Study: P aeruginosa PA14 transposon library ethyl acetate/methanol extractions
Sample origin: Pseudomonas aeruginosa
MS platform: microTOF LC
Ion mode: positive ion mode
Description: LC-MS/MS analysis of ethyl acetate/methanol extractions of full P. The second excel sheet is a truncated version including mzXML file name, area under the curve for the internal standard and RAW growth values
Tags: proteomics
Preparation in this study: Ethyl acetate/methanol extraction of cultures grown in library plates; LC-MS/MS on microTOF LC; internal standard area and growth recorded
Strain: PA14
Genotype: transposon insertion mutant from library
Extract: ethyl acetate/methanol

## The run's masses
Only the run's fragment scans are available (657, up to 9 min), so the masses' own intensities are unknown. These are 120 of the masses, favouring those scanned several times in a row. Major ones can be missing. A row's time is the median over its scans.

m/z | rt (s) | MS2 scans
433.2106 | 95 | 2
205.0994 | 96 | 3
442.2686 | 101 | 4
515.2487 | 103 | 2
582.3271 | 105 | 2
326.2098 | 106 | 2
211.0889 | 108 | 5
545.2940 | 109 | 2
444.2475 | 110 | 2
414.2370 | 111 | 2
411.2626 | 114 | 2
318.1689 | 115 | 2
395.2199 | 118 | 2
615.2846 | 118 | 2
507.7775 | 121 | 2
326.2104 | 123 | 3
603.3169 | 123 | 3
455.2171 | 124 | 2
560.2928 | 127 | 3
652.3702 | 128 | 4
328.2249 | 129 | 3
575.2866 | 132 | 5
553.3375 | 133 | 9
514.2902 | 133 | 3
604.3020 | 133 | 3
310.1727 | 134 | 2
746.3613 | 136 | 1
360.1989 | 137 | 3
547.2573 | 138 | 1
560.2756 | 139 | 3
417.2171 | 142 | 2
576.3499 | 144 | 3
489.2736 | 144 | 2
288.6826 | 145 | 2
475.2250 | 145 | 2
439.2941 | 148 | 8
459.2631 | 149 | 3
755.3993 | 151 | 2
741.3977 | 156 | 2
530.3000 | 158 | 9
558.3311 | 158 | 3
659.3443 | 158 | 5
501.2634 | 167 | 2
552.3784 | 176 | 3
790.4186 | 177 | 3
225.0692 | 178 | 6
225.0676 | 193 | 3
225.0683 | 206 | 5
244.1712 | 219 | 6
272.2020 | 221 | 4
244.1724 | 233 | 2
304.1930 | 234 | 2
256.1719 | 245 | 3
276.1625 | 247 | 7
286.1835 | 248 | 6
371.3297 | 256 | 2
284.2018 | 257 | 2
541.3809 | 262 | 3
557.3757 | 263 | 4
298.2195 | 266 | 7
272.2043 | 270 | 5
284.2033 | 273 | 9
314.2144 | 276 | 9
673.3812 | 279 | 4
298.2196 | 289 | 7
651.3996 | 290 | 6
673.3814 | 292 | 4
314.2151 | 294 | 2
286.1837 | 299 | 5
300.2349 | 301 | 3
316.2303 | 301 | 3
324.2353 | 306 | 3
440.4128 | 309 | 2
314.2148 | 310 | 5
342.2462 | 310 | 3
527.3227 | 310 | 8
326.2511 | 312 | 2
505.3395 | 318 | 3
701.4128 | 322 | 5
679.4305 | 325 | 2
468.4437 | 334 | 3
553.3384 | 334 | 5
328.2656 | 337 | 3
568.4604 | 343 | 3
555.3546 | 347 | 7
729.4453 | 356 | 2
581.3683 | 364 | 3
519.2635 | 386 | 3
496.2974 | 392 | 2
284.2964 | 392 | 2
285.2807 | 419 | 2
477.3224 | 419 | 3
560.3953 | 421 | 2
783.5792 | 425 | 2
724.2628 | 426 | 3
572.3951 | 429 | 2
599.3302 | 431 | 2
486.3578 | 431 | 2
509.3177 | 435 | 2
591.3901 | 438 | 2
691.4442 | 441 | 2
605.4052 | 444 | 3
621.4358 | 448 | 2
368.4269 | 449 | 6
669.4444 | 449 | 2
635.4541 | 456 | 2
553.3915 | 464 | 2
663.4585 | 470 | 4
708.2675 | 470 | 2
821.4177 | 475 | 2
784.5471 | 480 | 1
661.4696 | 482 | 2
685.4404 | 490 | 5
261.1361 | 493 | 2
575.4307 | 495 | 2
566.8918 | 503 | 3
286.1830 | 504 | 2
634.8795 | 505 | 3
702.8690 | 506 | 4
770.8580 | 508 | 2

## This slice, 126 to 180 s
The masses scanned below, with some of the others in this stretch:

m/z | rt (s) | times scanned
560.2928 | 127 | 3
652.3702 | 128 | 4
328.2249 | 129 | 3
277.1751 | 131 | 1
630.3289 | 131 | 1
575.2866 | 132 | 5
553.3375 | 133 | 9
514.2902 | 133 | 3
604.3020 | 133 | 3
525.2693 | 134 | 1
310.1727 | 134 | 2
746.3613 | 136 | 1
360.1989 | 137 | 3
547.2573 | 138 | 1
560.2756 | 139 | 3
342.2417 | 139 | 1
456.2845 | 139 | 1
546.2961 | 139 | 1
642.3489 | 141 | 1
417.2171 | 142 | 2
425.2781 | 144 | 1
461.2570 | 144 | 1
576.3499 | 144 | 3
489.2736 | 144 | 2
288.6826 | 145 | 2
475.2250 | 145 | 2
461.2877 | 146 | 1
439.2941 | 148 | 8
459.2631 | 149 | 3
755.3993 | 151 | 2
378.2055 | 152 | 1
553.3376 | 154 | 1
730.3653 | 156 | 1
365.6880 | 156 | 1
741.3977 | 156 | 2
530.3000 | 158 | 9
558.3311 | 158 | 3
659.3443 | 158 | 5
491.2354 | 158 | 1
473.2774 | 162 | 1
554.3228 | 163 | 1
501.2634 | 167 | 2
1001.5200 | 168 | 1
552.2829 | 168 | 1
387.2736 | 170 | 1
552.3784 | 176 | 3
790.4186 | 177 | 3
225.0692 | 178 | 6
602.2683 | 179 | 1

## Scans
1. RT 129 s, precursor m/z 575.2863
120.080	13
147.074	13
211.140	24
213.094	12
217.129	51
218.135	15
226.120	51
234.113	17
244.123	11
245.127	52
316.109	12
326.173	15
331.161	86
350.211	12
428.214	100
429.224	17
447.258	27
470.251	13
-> Tentatively NC(=O)CCC(NC(=O)C1CCCN1C(=O)C1CCCN1C(=O)C(N)Cc1ccccc1)C(=O)NC(CO)C(=O)O or a related isomer (C27H38N6O8, [M+H]+). (p = 0.63). Likely class: Polypeptides. A better scan would help confirm this.
Peaks: 470.251 C22H36N3O8+; 429.224 C21H29N6O4+; 244.123 C5H18N5O6+; 234.113 C13H16NO3+; 217.129 C8H17N4O3+; 211.140 C6H19N4O4+; 120.080 C8H10N+

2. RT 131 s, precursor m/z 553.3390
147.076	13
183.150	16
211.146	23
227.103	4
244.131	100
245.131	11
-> Tentatively CC(C)CC(N)C(=O)N1CCCC1C(=O)NC(C(=O)N1CCCC1C(=O)NC(CCC(N)=O)C(=O)O)C(C)C or a related isomer (C26H44N6O7, [M+H]+). (p = 0.54).
Peaks: 245.131 C19H17+; 183.150 C10H19N2O+; 147.076 C5H11N2O3+

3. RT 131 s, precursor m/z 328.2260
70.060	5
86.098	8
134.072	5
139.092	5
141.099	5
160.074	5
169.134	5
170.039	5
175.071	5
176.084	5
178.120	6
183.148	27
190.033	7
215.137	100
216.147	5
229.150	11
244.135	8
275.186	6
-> Best ion formula, uncertain: C16H30N3O4+. A better scan would help confirm this. (p = 0.74).
Possible structures for C16H29N3O4 [M+H]+ (probability): Diprotin B, CC(C)CC(NC(=O)C1CCCN1C(=O)C(N)C(C)C)C(=O)O: 0.13; CCC(C)C(NC(=O)C1CCCN1C(=O)C(N)C(C)C)C(=O)O: 0.10; Ile-Pro-Val, CCC(C)C(N)C(=O)N1CCCC1C(=O)NC(C(=O)O)C(C)C: 0.04; other: 0.73
Peaks: 215.137 C10H19N2O3+; 183.148 C10H19N2O+; 175.071 C6H11N2O4+; 169.134 C9H17N2O+; 134.072 C7H8N3+

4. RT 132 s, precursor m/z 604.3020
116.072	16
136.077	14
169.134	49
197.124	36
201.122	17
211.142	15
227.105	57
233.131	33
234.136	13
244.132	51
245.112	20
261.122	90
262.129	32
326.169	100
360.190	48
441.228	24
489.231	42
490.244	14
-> Tentatively beta-casochemotide-1, CC(C)C(NC(=O)C1CCCN1C(=O)C(N)Cc1ccc(O)cc1)C(=O)NC(CCC(=O)O)C(=O)N1CCCC1C(=O)O or a related isomer (C29H41N5O9, [M+H]+). A better scan would help confirm this. (p = 0.59).
Peaks: 489.231 C24H33N4O7+; 201.122 C9H17N2O3+; 197.124 C5H17N4O4+; 169.134 C9H17N2O+; 136.077 C8H10NO+; 116.072 C5H10NO2+

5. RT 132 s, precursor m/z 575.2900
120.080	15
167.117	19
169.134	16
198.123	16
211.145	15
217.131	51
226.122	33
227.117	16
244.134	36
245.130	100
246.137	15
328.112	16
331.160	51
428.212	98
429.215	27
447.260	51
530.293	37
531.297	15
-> Tentatively NC(=O)CCC(NC(=O)C1CCCN1C(=O)C1CCCN1C(=O)C(N)Cc1ccccc1)C(=O)NC(CO)C(=O)O or a related isomer (C27H38N6O8, [M+H]+). A better scan would help confirm this. (p = 0.58).
Peaks: 328.112 C13H18N3O7+; 246.137 C12H16N5O+; 244.134 C15H18NO2+; 227.117 C14H15N2O+; 226.122 C15H16NO+; 211.145 C11H19N2O2+; 198.123 C9H16N3O2+; 169.134 C9H17N2O+; 167.117 C9H15N2O+; 120.080 C8H10N+

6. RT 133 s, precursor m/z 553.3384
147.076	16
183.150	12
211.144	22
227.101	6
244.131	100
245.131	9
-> Tentatively CC(C)CC(N)C(=O)N1CCCC1C(=O)NC(C(=O)N1CCCC1C(=O)NC(CCC(N)=O)C(=O)O)C(C)C or a related isomer (C26H44N6O7, [M+H]+). (p = 0.54).
Peaks: 211.144 C11H19N2O2+; 183.150 C10H19N2O+; 147.076 C5H11N2O3+

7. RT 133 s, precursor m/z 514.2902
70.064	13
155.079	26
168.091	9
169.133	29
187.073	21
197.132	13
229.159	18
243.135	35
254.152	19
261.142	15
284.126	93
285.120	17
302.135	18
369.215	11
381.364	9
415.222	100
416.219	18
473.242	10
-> Ion C23H40N5O8+, likely [M+H]+ of C23H39N5O8; structure open. A better scan would help confirm this. (p = 0.90).
Peaks: 416.219 C22H30N3O5+; 302.135 C12H20N3O6+; 285.120 C11H17N4O5+; 284.126 C12H18N3O5+; 261.142 C11H21N2O5+; 229.159 C16H21O+; 197.132 C15H17+; 187.073 C7H11N2O4+; 169.133 C9H17N2O+; 70.064 C4H8N+

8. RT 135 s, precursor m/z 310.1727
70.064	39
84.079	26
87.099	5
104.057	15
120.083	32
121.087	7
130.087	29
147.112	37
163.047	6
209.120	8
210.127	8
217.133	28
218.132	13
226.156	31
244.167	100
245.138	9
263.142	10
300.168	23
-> Best ion formula, uncertain: C19H21FN3+. A better scan would help confirm this. Much of the strong signal is not assigned to this ion.

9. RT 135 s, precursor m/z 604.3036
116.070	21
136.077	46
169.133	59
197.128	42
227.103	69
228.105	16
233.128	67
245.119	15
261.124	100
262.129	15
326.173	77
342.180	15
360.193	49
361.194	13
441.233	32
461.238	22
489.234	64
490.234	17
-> [M+H]+ of C29H41N5O9; probably beta-casochemotide-1, CC(C)C(NC(=O)C1CCCN1C(=O)C(N)Cc1ccc(O)cc1)C(=O)NC(CCC(=O)O)C(=O)N1CCCC1C(=O)O or a near isomer. (p = 0.74). Likely class: Polypeptides.
Peaks: 489.234 C24H33N4O7+; 261.124 C14H17N2O3+; 245.119 C15H17O3+; 233.128 C13H17N2O2+; 227.103 C10H15N2O4+; 197.128 C10H17N2O2+; 169.133 C9H17N2O+; 136.077 C8H10NO+; 116.070 C5H10NO2+

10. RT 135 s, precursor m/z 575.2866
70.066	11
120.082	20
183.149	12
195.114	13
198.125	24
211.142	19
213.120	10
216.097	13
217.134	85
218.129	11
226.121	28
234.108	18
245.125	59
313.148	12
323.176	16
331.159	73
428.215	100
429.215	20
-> Tentatively NC(=O)CCC(NC(=O)C1CCCN1C(=O)C1CCCN1C(=O)C(N)Cc1ccccc1)C(=O)NC(CO)C(=O)O or a related isomer (C27H38N6O8, [M+H]+). A better scan would help confirm this. (p = 0.59).
Peaks: 429.215 C22H29N4O5+; 245.125 C9H17N4O4+; 234.108 C8H16N3O5+; 218.129 C12H16N3O+; 217.134 C13H17N2O+; 216.097 C8H14N3O4+; 213.120 C5H17N4O5+; 198.125 C9H16N3O2+; 195.114 C10H15N2O2+; 183.149 C10H19N2O+; 120.082 C8H10N+; 70.066 C4H8N+

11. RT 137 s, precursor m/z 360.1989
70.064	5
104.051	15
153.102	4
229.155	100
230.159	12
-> Best ion formula, uncertain: C16H30N3O4S+. A better scan would help confirm this. (p = 0.67).
Possible structures for C16H29N3O4S [M+H]+ (probability): Met-Pro-Ile, CCC(C)C(NC(=O)C1CCCN1C(=O)C(N)CCSC)C(=O)O: 0.25; Met-Pro-Leu, CSCCC(N)C(=O)N1CCCC1C(=O)NC(CC(C)C)C(=O)O: 0.05; CSCCC(N)C(=O)N1CCC(C(=O)NC(C(=O)O)C(C)C)CC1: 0.03; other: 0.67
Peaks: 229.155 C11H21N2O3+; 153.102 C8H13N2O+; 104.051 C4H10NS+; 70.064 C4H8N+

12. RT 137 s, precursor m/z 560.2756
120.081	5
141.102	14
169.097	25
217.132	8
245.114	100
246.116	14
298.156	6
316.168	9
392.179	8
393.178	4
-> [M+H]+ of C27H37N5O8; probably CC(N)C(=O)N1CCCC1C(=O)NC(Cc1ccccc1)C(=O)N1CCCC1C(=O)NC(CCC(=O)O)C(=O)O or a near isomer. (p = 0.77). Likely class: Polypeptides.
Peaks: 245.114 C10H17N2O5+; 169.097 C8H13N2O2+; 141.102 C7H13N2O+; 120.081 C8H10N+

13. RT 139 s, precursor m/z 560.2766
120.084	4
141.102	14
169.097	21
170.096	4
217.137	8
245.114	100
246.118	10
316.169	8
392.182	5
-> [M+H]+ of C27H37N5O8; probably CC(N)C(=O)N1CCCC1C(=O)NC(Cc1ccccc1)C(=O)N1CCCC1C(=O)NC(CCC(=O)O)C(=O)O or a near isomer. (p = 0.77). Likely class: Polypeptides.
Peaks: 170.096 C12H12N+; 169.097 C8H13N2O2+; 141.102 C7H13N2O+

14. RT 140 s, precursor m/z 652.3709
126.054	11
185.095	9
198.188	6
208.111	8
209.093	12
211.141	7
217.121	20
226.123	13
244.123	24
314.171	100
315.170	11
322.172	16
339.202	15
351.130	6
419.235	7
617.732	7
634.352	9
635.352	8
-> Best ion formula, uncertain: C30H50N7O9+. A better scan would help confirm this. (p = 0.78).
Peaks: 634.352 C30H48N7O8+ loss of H2O; 244.123 C5H18N5O6+; 226.123 C15H16NO+; 211.141 C6H19N4O4+; 209.093 C10H13N2O3+; 208.111 C15H14N+; 185.095 C13H13O+; 126.054 C6H8NO2+

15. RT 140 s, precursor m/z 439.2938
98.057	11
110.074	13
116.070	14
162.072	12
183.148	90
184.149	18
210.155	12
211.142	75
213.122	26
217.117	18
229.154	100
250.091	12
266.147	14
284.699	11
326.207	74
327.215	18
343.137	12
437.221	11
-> Ion C22H39N4O5+, likely [M+H]+ of C22H38N4O5; structure open. (p = 0.87). Likely class: Polypeptides. A better scan would help confirm this.
Possible structures for C22H38N4O5 [M+H]+ (probability): CCC(C)C(N)C(=O)N1CCCC1C(=O)NC(CC(C)C)C(=O)N1CCCC1C(=O)O (in silico): 0.06; CC(C)CC(N)C(=O)N1CCCC1C(=O)NC(CC(C)C)C(=O)N1CCCC1C(=O)O (in silico): 0.05; CCC(C)C(NC(=O)C1CCCN1C(=O)C(N)CC(C)C)C(=O)N1CCCC1C(=O)O (in silico): 0.03; other: 0.86
Peaks: 326.207 C16H28N3O4+; 266.147 C13H20N3O3+; 229.154 C11H21N2O3+; 217.117 C9H17N2O4+; 213.122 C10H17N2O3+; 183.148 C10H19N2O+; 116.070 C5H10NO2+

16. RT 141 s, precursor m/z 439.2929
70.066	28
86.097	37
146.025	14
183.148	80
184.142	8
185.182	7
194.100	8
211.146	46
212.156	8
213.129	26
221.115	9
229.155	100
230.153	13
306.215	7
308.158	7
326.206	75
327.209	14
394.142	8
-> Ion C22H39N4O5+, likely [M+H]+ of C22H38N4O5; structure open. (p = 0.92). Likely class: Polypeptides. A better scan would help confirm this.
Possible structures for C22H38N4O5 [M+H]+ (probability): CCC(C)C(N)C(=O)N1CCCC1C(=O)NC(CC(C)C)C(=O)N1CCCC1C(=O)O (in silico): 0.06; CC(C)CC(N)C(=O)N1CCCC1C(=O)NC(CC(C)C)C(=O)N1CCCC1C(=O)O (in silico): 0.06; CCC(C)C(NC(=O)C1CCCN1C(=O)C(N)CC(C)C)C(=O)N1CCCC1C(=O)O (in silico): 0.04; other: 0.84
Peaks: 326.206 C16H28N3O4+; 308.158 C15H22N3O4+; 230.153 C15H20NO+; 229.155 C11H21N2O3+; 213.129 C15H17O+; 184.142 C9H18N3O+; 183.148 C10H19N2O+; 86.097 C5H12N+; 70.066 C4H8N+

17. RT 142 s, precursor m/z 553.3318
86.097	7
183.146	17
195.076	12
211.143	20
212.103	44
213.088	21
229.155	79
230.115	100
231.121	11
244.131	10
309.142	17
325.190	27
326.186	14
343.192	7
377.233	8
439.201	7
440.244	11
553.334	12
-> Ion C26H45N6O7+, likely [M+H]+ of C26H44N6O7; structure open. (p = 0.76).
Peaks: 553.334 precursor; 325.190 C15H25N4O4+; 229.155 C11H21N2O3+; 212.103 C9H14N3O3+; 195.076 C9H11N2O3+; 86.097 C5H12N+

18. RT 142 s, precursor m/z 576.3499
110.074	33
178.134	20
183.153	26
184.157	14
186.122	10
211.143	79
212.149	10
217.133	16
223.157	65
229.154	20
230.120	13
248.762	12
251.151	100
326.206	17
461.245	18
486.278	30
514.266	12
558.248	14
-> Best ion formula, uncertain: C28H46N7O6+. (p = 0.56).
Possible structures for C28H45N7O6 [M+H]+ (probability): CC(C)CC(NC(=O)C1CCCN1C(=O)C(CC(C)C)NC(=O)C(N)Cc1cnc[nH]1)C(=O)N1CCCC1C(=O)O: 0.11; CC(C)CC(N)C(=O)NC(Cc1cnc[nH]1)C(=O)N1CCCC1C(=O)NC(CC(C)C)C(=O)N1CCCC1C(=O)O (in silico): 0.09; other: 0.80
Peaks: 486.278 C24H36N7O4+ loss of C4H10O2; 461.245 C22H33N6O5+; 229.154 C11H21N2O3+; 217.133 C13H17N2O+; 211.143 C11H19N2O2+; 186.122 C8H16N3O2+; 178.134 C10H16N3+

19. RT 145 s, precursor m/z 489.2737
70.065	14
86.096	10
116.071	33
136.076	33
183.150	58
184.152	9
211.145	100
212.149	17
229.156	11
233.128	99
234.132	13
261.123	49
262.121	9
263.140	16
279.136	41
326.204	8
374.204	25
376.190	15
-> Tentatively CC(C)CC(N)C(=O)N1CCCC1C(=O)NC(Cc1ccc(O)cc1)C(=O)N1CCCC1C(=O)O or a related isomer (C25H36N4O6, [M+H]+). (p = 0.52). Likely class: Polypeptides. A better scan would help confirm this.
Possible structures for C25H36N4O6 [M+H]+ (probability): CC(C)CC(N)C(=O)N1CCCC1C(=O)NC(Cc1ccc(O)cc1)C(=O)N1CCCC1C(=O)O: 0.30; CCC(C)C(N)C(=O)N1CCCC1C(=O)NC(Cc1ccc(O)cc1)C(=O)N1CCCC1C(=O)O (in silico): 0.05; other: 0.65
Peaks: 374.204 C20H28N3O4+; 326.204 C16H28N3O4+; 261.123 C14H17N2O3+; 233.128 C13H17N2O2+; 229.156 C11H21N2O3+; 211.145 C11H19N2O2+; 183.150 C10H19N2O+; 136.076 C8H10NO+; 116.071 C5H10NO2+; 86.096 C5H12N+; 70.065 C4H8N+

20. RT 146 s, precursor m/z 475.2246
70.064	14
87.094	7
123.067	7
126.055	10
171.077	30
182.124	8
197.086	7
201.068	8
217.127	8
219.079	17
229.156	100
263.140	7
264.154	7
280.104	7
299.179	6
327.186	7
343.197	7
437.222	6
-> Ion C20H35N4O7S+, likely [M+H]+ of C20H34N4O7S; structure open. A better scan would help confirm this. (p = 0.88).
Peaks: 171.077 C7H11N2O3+; 126.055 C6H8NO2+; 87.094 C4H11N2+; 70.064 C4H8N+

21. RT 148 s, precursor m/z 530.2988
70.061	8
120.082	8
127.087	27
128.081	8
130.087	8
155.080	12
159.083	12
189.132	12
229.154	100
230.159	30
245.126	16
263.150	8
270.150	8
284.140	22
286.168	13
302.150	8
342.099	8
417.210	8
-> Tentatively CCC(C)C(NC(=O)C1CCCN1C(=O)CNC(=O)C1CCCN1C(=O)C(N)Cc1ccccc1)C(=O)O or a related isomer (C27H39N5O6, [M+H]+). (p = 0.52). Likely class: Polypeptides. A better scan would help confirm this.
Possible structures for C27H39N5O6 [M+H]+ (probability): CCC(C)C(NC(=O)C1CCCN1C(=O)CNC(=O)C1CCCN1C(=O)C(N)Cc1ccccc1)C(=O)O: 0.33; CC(C)CC(NC(=O)C1CCCN1C(=O)CNC(=O)C1CCCN1C(=O)C(N)Cc1ccccc1)C(=O)O (in silico): 0.07; CCC(C)C(NC(=O)C1CCCN1C(=O)C(Cc1ccccc1)NC(=O)C1CCCN1C(=O)CN)C(=O)O: 0.03; other: 0.57
Peaks: 417.210 C21H29N4O5+; 342.099 C18H16NO6+; 302.150 C16H20N3O3+; 270.150 C17H20NO2+; 229.154 C11H21N2O3+; 130.087 C6H12NO2+; 128.081 C5H10N3O+; 127.087 C6H11N2O+; 120.082 C8H10N+

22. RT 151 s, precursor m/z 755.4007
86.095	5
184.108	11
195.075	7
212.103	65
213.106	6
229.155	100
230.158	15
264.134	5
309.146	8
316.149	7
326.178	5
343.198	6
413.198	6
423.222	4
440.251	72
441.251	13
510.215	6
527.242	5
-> Ion C33H55N8O12+, likely [M+H]+ of C33H54N8O12; structure open. (p = 0.90).
Peaks: 264.134 C13H18N3O3+; 229.155 C11H21N2O3+; 212.103 C9H14N3O3+; 184.108 C8H14N3O2+; 86.095 C5H12N+

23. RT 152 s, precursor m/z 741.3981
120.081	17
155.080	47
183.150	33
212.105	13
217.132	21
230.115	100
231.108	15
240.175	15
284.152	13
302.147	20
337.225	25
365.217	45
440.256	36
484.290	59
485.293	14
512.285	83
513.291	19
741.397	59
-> Tentatively CCC(C)C(NC(=O)C1CCCN1C(=O)CNC(=O)C1CCCN1C(=O)C(N)Cc1ccccc1)C(=O)N1CCCC1C(=O)NC(CC(N)=O)C(=O)O or a related isomer (C36H52N8O9, [M+H]+). (p = 0.60).
Peaks: 741.397 precursor; 183.150 C10H19N2O+; 120.081 C8H10N+

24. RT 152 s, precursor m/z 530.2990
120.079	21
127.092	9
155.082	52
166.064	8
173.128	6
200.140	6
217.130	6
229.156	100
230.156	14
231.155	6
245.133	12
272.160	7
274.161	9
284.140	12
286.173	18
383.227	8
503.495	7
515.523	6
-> Tentatively CCC(C)C(NC(=O)C1CCCN1C(=O)CNC(=O)C1CCCN1C(=O)C(N)Cc1ccccc1)C(=O)O or a related isomer (C27H39N5O6, [M+H]+). (p = 0.52). Likely class: Polypeptides.
Possible structures for C27H39N5O6 [M+H]+ (probability): CCC(C)C(NC(=O)C1CCCN1C(=O)CNC(=O)C1CCCN1C(=O)C(N)Cc1ccccc1)C(=O)O: 0.36; CC(C)CC(NC(=O)C1CCCN1C(=O)CNC(=O)C1CCCN1C(=O)C(N)Cc1ccccc1)C(=O)O (in silico): 0.08; CCC(C)C(NC(=O)C1CCCN1C(=O)C(Cc1ccccc1)NC(=O)C1CCCN1C(=O)CN)C(=O)O: 0.04; other: 0.52
Peaks: 284.140 C16H18N3O2+; 274.161 C20H20N+; 245.133 C19H17+; 229.156 C11H21N2O3+; 217.130 C8H17N4O3+; 200.140 C9H18N3O2+; 173.128 C8H17N2O2+; 166.064 C12H8N+; 155.082 C7H11N2O2+; 120.079 C8H10N+

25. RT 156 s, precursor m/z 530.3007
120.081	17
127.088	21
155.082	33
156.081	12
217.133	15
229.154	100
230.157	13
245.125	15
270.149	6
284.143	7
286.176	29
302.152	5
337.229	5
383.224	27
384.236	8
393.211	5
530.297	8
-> Tentatively CCC(C)C(NC(=O)C1CCCN1C(=O)CNC(=O)C1CCCN1C(=O)C(N)Cc1ccccc1)C(=O)O or a related isomer (C27H39N5O6, [M+H]+). (p = 0.52). Likely class: Polypeptides.
Possible structures for C27H39N5O6 [M+H]+ (probability): CCC(C)C(NC(=O)C1CCCN1C(=O)CNC(=O)C1CCCN1C(=O)C(N)Cc1ccccc1)C(=O)O: 0.36; CC(C)CC(NC(=O)C1CCCN1C(=O)CNC(=O)C1CCCN1C(=O)C(N)Cc1ccccc1)C(=O)O (in silico): 0.08; CCC(C)C(NC(=O)C1CCCN1C(=O)C(Cc1ccccc1)NC(=O)C1CCCN1C(=O)CN)C(=O)O: 0.04; other: 0.52
Peaks: 530.297 precursor; 393.211 C19H29N4O5+; 302.152 C16H20N3O3+; 286.176 C13H24N3O4+; 284.143 C21H18N+; 270.149 C17H20NO2+; 245.125 C9H17N4O4+; 229.154 C11H21N2O3+; 217.133 C13H17N2O+; 156.081 C11H10N+; 155.082 C7H11N2O2+; 127.088 C6H11N2O+; 120.081 C8H10N+

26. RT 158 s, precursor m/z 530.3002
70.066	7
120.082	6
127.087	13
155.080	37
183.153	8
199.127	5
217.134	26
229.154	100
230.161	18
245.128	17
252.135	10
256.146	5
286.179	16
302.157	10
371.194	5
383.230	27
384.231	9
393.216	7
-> Tentatively CCC(C)C(NC(=O)C1CCCN1C(=O)CNC(=O)C1CCCN1C(=O)C(N)Cc1ccccc1)C(=O)O or a related isomer (C27H39N5O6, [M+H]+). (p = 0.52). Likely class: Polypeptides.
Possible structures for C27H39N5O6 [M+H]+ (probability): CCC(C)C(NC(=O)C1CCCN1C(=O)CNC(=O)C1CCCN1C(=O)C(N)Cc1ccccc1)C(=O)O: 0.36; CC(C)CC(NC(=O)C1CCCN1C(=O)CNC(=O)C1CCCN1C(=O)C(N)Cc1ccccc1)C(=O)O (in silico): 0.08; CCC(C)C(NC(=O)C1CCCN1C(=O)C(Cc1ccccc1)NC(=O)C1CCCN1C(=O)CN)C(=O)O: 0.04; other: 0.52
Peaks: 302.157 C14H24NO6+; 256.146 C15H18N3O+; 252.135 C12H18N3O3+; 245.128 C14H17N2O2+; 229.154 C11H21N2O3+; 217.134 C13H17N2O+; 155.080 C7H11N2O2+; 127.087 C6H11N2O+; 120.082 C8H10N+; 70.066 C4H8N+

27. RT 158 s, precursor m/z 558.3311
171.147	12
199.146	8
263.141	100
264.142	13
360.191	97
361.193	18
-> [M+H]+ of C29H43N5O6; probably CC(C)C(N)C(=O)NC(C(=O)N1CCCC1C(=O)N1CCCC1C(=O)NC(Cc1ccccc1)C(=O)O)C(C)C or a near isomer. (p = 0.77) Likely class: Polypeptides.

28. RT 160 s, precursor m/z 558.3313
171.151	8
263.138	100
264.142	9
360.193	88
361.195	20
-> [M+H]+ of C29H43N5O6; probably CC(C)C(N)C(=O)NC(C(=O)N1CCCC1C(=O)N1CCCC1C(=O)NC(Cc1ccccc1)C(=O)O)C(C)C or a near isomer. (p = 0.78). Likely class: Polypeptides.
Peaks: 360.193 C19H26N3O4+; 263.138 C14H19N2O3+; 171.151 C9H19N2O+

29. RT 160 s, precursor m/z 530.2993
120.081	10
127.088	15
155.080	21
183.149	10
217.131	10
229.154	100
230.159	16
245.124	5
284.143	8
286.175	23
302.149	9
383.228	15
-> Tentatively CCC(C)C(NC(=O)C1CCCN1C(=O)CNC(=O)C1CCCN1C(=O)C(N)Cc1ccccc1)C(=O)O or a related isomer (C27H39N5O6, [M+H]+). (p = 0.52). Likely class: Polypeptides.
Possible structures for C27H39N5O6 [M+H]+ (probability): CCC(C)C(NC(=O)C1CCCN1C(=O)CNC(=O)C1CCCN1C(=O)C(N)Cc1ccccc1)C(=O)O: 0.36; CC(C)CC(NC(=O)C1CCCN1C(=O)CNC(=O)C1CCCN1C(=O)C(N)Cc1ccccc1)C(=O)O (in silico): 0.08; CCC(C)C(NC(=O)C1CCCN1C(=O)C(Cc1ccccc1)NC(=O)C1CCCN1C(=O)CN)C(=O)O: 0.04; other: 0.52
Peaks: 383.228 C18H31N4O5+; 284.143 C21H18N+; 245.124 C9H17N4O4+; 229.154 C11H21N2O3+; 183.149 C10H19N2O+; 155.080 C7H11N2O2+; 127.088 C6H11N2O+; 120.081 C8H10N+

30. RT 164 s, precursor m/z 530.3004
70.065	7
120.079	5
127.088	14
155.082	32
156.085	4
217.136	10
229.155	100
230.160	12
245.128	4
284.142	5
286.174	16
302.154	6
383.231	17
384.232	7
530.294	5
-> Tentatively CCC(C)C(NC(=O)C1CCCN1C(=O)CNC(=O)C1CCCN1C(=O)C(N)Cc1ccccc1)C(=O)O or a related isomer (C27H39N5O6, [M+H]+). (p = 0.52). Likely class: Polypeptides.
Possible structures for C27H39N5O6 [M+H]+ (probability): CCC(C)C(NC(=O)C1CCCN1C(=O)CNC(=O)C1CCCN1C(=O)C(N)Cc1ccccc1)C(=O)O: 0.36; CC(C)CC(NC(=O)C1CCCN1C(=O)CNC(=O)C1CCCN1C(=O)C(N)Cc1ccccc1)C(=O)O (in silico): 0.08; CCC(C)C(NC(=O)C1CCCN1C(=O)C(Cc1ccccc1)NC(=O)C1CCCN1C(=O)CN)C(=O)O: 0.04; other: 0.52
Peaks: 530.294 precursor; 245.128 C14H17N2O2+; 229.155 C11H21N2O3+; 155.082 C7H11N2O2+; 127.088 C6H11N2O+; 120.079 C8H10N+; 70.065 C4H8N+

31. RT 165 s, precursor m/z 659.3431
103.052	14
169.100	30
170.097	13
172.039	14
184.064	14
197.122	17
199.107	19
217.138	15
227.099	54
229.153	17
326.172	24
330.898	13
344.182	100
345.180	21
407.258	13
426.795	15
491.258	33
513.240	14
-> Ion C32H47N6O9+, likely [M+H]+ of C32H46N6O9; structure open. (p = 0.86). Likely class: Carboxylic acids and derivatives. A better scan would help confirm this.
Possible structures for C32H46N6O9 [M+H]+ (probability): CC(N)C(=O)N1CCCC1C(=O)NC(Cc1ccccc1)C(=O)N1CCCC1C(=O)NC(CCC(=O)O)C(=O)NC(C(=O)O)C(C)C (in silico): 0.19; other: 0.81
Peaks: 229.153 C11H21N2O3+; 227.099 C5H15N4O6+; 217.138 C7H17N6O2+; 199.107 C9H15N2O3+; 172.039 C10H6NO2+; 170.097 C12H12N+; 169.100 C13H13+; 103.052 C3H7N2O2+

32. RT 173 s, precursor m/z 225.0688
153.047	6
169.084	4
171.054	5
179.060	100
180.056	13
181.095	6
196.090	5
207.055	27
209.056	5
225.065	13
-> Tentatively phenazine-1-carboxylic acid, O=C(O)c1cccc2nc3ccccc3nc12 (C13H8N2O2, [M+H]+). (p = 0.59).
Possible structures for C13H8N2O2 [M+H]+ (probability): phenazine-1-carboxylic acid, O=C(O)c1cccc2nc3ccccc3nc12: 0.59; other: 0.41
Peaks: 225.065 precursor; 207.055 C13H7N2O+ loss of H2O; 179.060 C12H7N2+ loss of CH2O2; 171.054 C10H7N2O+ loss of C3H2O

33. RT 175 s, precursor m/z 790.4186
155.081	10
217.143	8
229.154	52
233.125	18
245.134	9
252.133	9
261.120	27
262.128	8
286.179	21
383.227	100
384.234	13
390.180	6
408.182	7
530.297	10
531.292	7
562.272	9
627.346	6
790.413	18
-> [M+H]+ of C41H55N7O9; probably CCC(C)C(NC(=O)C1CCCN1C(=O)CNC(=O)C1CCCN1C(=O)C(Cc1ccccc1)NC(=O)C1CCCN1C(=O)C(N)Cc1ccc(O)cc1)C(=O)O or a near isomer. (p = 0.70).
Peaks: 790.413 precursor; 261.120 C9H17N4O5+; 233.125 C8H17N4O4+; 229.154 C11H21N2O3+; 155.081 C7H11N2O2+

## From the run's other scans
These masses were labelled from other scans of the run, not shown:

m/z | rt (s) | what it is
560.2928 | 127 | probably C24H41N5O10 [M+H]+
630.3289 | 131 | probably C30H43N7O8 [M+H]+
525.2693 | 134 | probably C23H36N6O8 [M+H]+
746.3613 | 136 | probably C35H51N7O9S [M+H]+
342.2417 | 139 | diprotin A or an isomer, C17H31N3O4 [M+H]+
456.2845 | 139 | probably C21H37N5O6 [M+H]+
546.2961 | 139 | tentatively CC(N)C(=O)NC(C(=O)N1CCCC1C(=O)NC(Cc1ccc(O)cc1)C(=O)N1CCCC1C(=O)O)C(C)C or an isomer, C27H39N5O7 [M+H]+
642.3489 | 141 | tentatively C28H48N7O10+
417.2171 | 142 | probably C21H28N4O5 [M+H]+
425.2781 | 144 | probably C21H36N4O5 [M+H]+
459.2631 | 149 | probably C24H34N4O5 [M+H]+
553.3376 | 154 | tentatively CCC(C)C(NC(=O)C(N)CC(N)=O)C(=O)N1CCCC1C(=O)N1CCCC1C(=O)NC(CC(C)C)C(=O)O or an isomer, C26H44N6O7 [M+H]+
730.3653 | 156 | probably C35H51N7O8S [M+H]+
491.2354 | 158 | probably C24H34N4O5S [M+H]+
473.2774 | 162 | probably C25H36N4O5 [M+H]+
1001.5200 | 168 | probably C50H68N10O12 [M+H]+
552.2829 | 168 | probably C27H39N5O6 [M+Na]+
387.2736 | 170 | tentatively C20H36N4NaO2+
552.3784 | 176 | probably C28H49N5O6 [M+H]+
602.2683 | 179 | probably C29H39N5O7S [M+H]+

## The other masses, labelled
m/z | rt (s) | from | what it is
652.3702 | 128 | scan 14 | tentatively C30H50N7O9+
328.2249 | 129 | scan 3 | tentatively C16H30N3O4+
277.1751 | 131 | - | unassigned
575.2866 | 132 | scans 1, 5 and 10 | tentatively NC(=O)CCC(NC(=O)C1CCCN1C(=O)C1CCCN1C(=O)C(N)Cc1ccccc1)C(=O)NC(CO)C(=O)O or an isomer, C27H38N6O8 [M+H]+
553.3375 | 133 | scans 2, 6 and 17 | tentatively CC(C)CC(N)C(=O)N1CCCC1C(=O)NC(C(=O)N1CCCC1C(=O)NC(CCC(N)=O)C(=O)O)C(C)C or an isomer, C26H44N6O7 [M+H]+
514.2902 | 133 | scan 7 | probably C23H39N5O8 [M+H]+
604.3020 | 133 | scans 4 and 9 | likely beta-casochemotide-1 or an isomer, C29H41N5O9 [M+H]+
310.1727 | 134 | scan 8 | tentatively C19H21FN3+ (the spectrum may be mixed)
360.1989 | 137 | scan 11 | tentatively C16H30N3O4S+
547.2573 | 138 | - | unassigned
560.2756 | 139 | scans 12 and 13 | likely CC(N)C(=O)N1CCCC1C(=O)NC(Cc1ccccc1)C(=O)N1CCCC1C(=O)NC(CCC(=O)O)C(=O)O or an isomer, C27H37N5O8 [M+H]+
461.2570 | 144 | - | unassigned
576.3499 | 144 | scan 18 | tentatively C28H46N7O6+
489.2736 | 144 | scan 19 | tentatively CC(C)CC(N)C(=O)N1CCCC1C(=O)NC(Cc1ccc(O)cc1)C(=O)N1CCCC1C(=O)O or an isomer, C25H36N4O6 [M+H]+
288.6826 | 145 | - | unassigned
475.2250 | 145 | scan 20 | probably C20H34N4O7S [M+H]+
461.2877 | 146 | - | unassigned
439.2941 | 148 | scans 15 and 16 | probably C22H38N4O5 [M+H]+
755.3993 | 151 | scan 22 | probably C33H54N8O12 [M+H]+
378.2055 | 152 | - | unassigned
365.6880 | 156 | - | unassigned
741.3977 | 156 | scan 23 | tentatively CCC(C)C(NC(=O)C1CCCN1C(=O)CNC(=O)C1CCCN1C(=O)C(N)Cc1ccccc1)C(=O)N1CCCC1C(=O)NC(CC(N)=O)C(=O)O or an isomer, C36H52N8O9 [M+H]+
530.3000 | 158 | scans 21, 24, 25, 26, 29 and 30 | tentatively CCC(C)C(NC(=O)C1CCCN1C(=O)CNC(=O)C1CCCN1C(=O)C(N)Cc1ccccc1)C(=O)O or an isomer, C27H39N5O6 [M+H]+
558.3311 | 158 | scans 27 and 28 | likely CC(C)C(N)C(=O)NC(C(=O)N1CCCC1C(=O)N1CCCC1C(=O)NC(Cc1ccccc1)C(=O)O)C(C)C or an isomer, C29H43N5O6 [M+H]+
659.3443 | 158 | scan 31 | probably C32H46N6O9 [M+H]+
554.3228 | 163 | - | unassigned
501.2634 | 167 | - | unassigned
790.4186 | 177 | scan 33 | likely CCC(C)C(NC(=O)C1CCCN1C(=O)CNC(=O)C1CCCN1C(=O)C(Cc1ccccc1)NC(=O)C1CCCN1C(=O)C(N)Cc1ccc(O)cc1)C(=O)O or an isomer, C41H55N7O9 [M+H]+
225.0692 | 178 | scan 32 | tentatively phenazine-1-carboxylic acid, C13H8N2O2 [M+H]+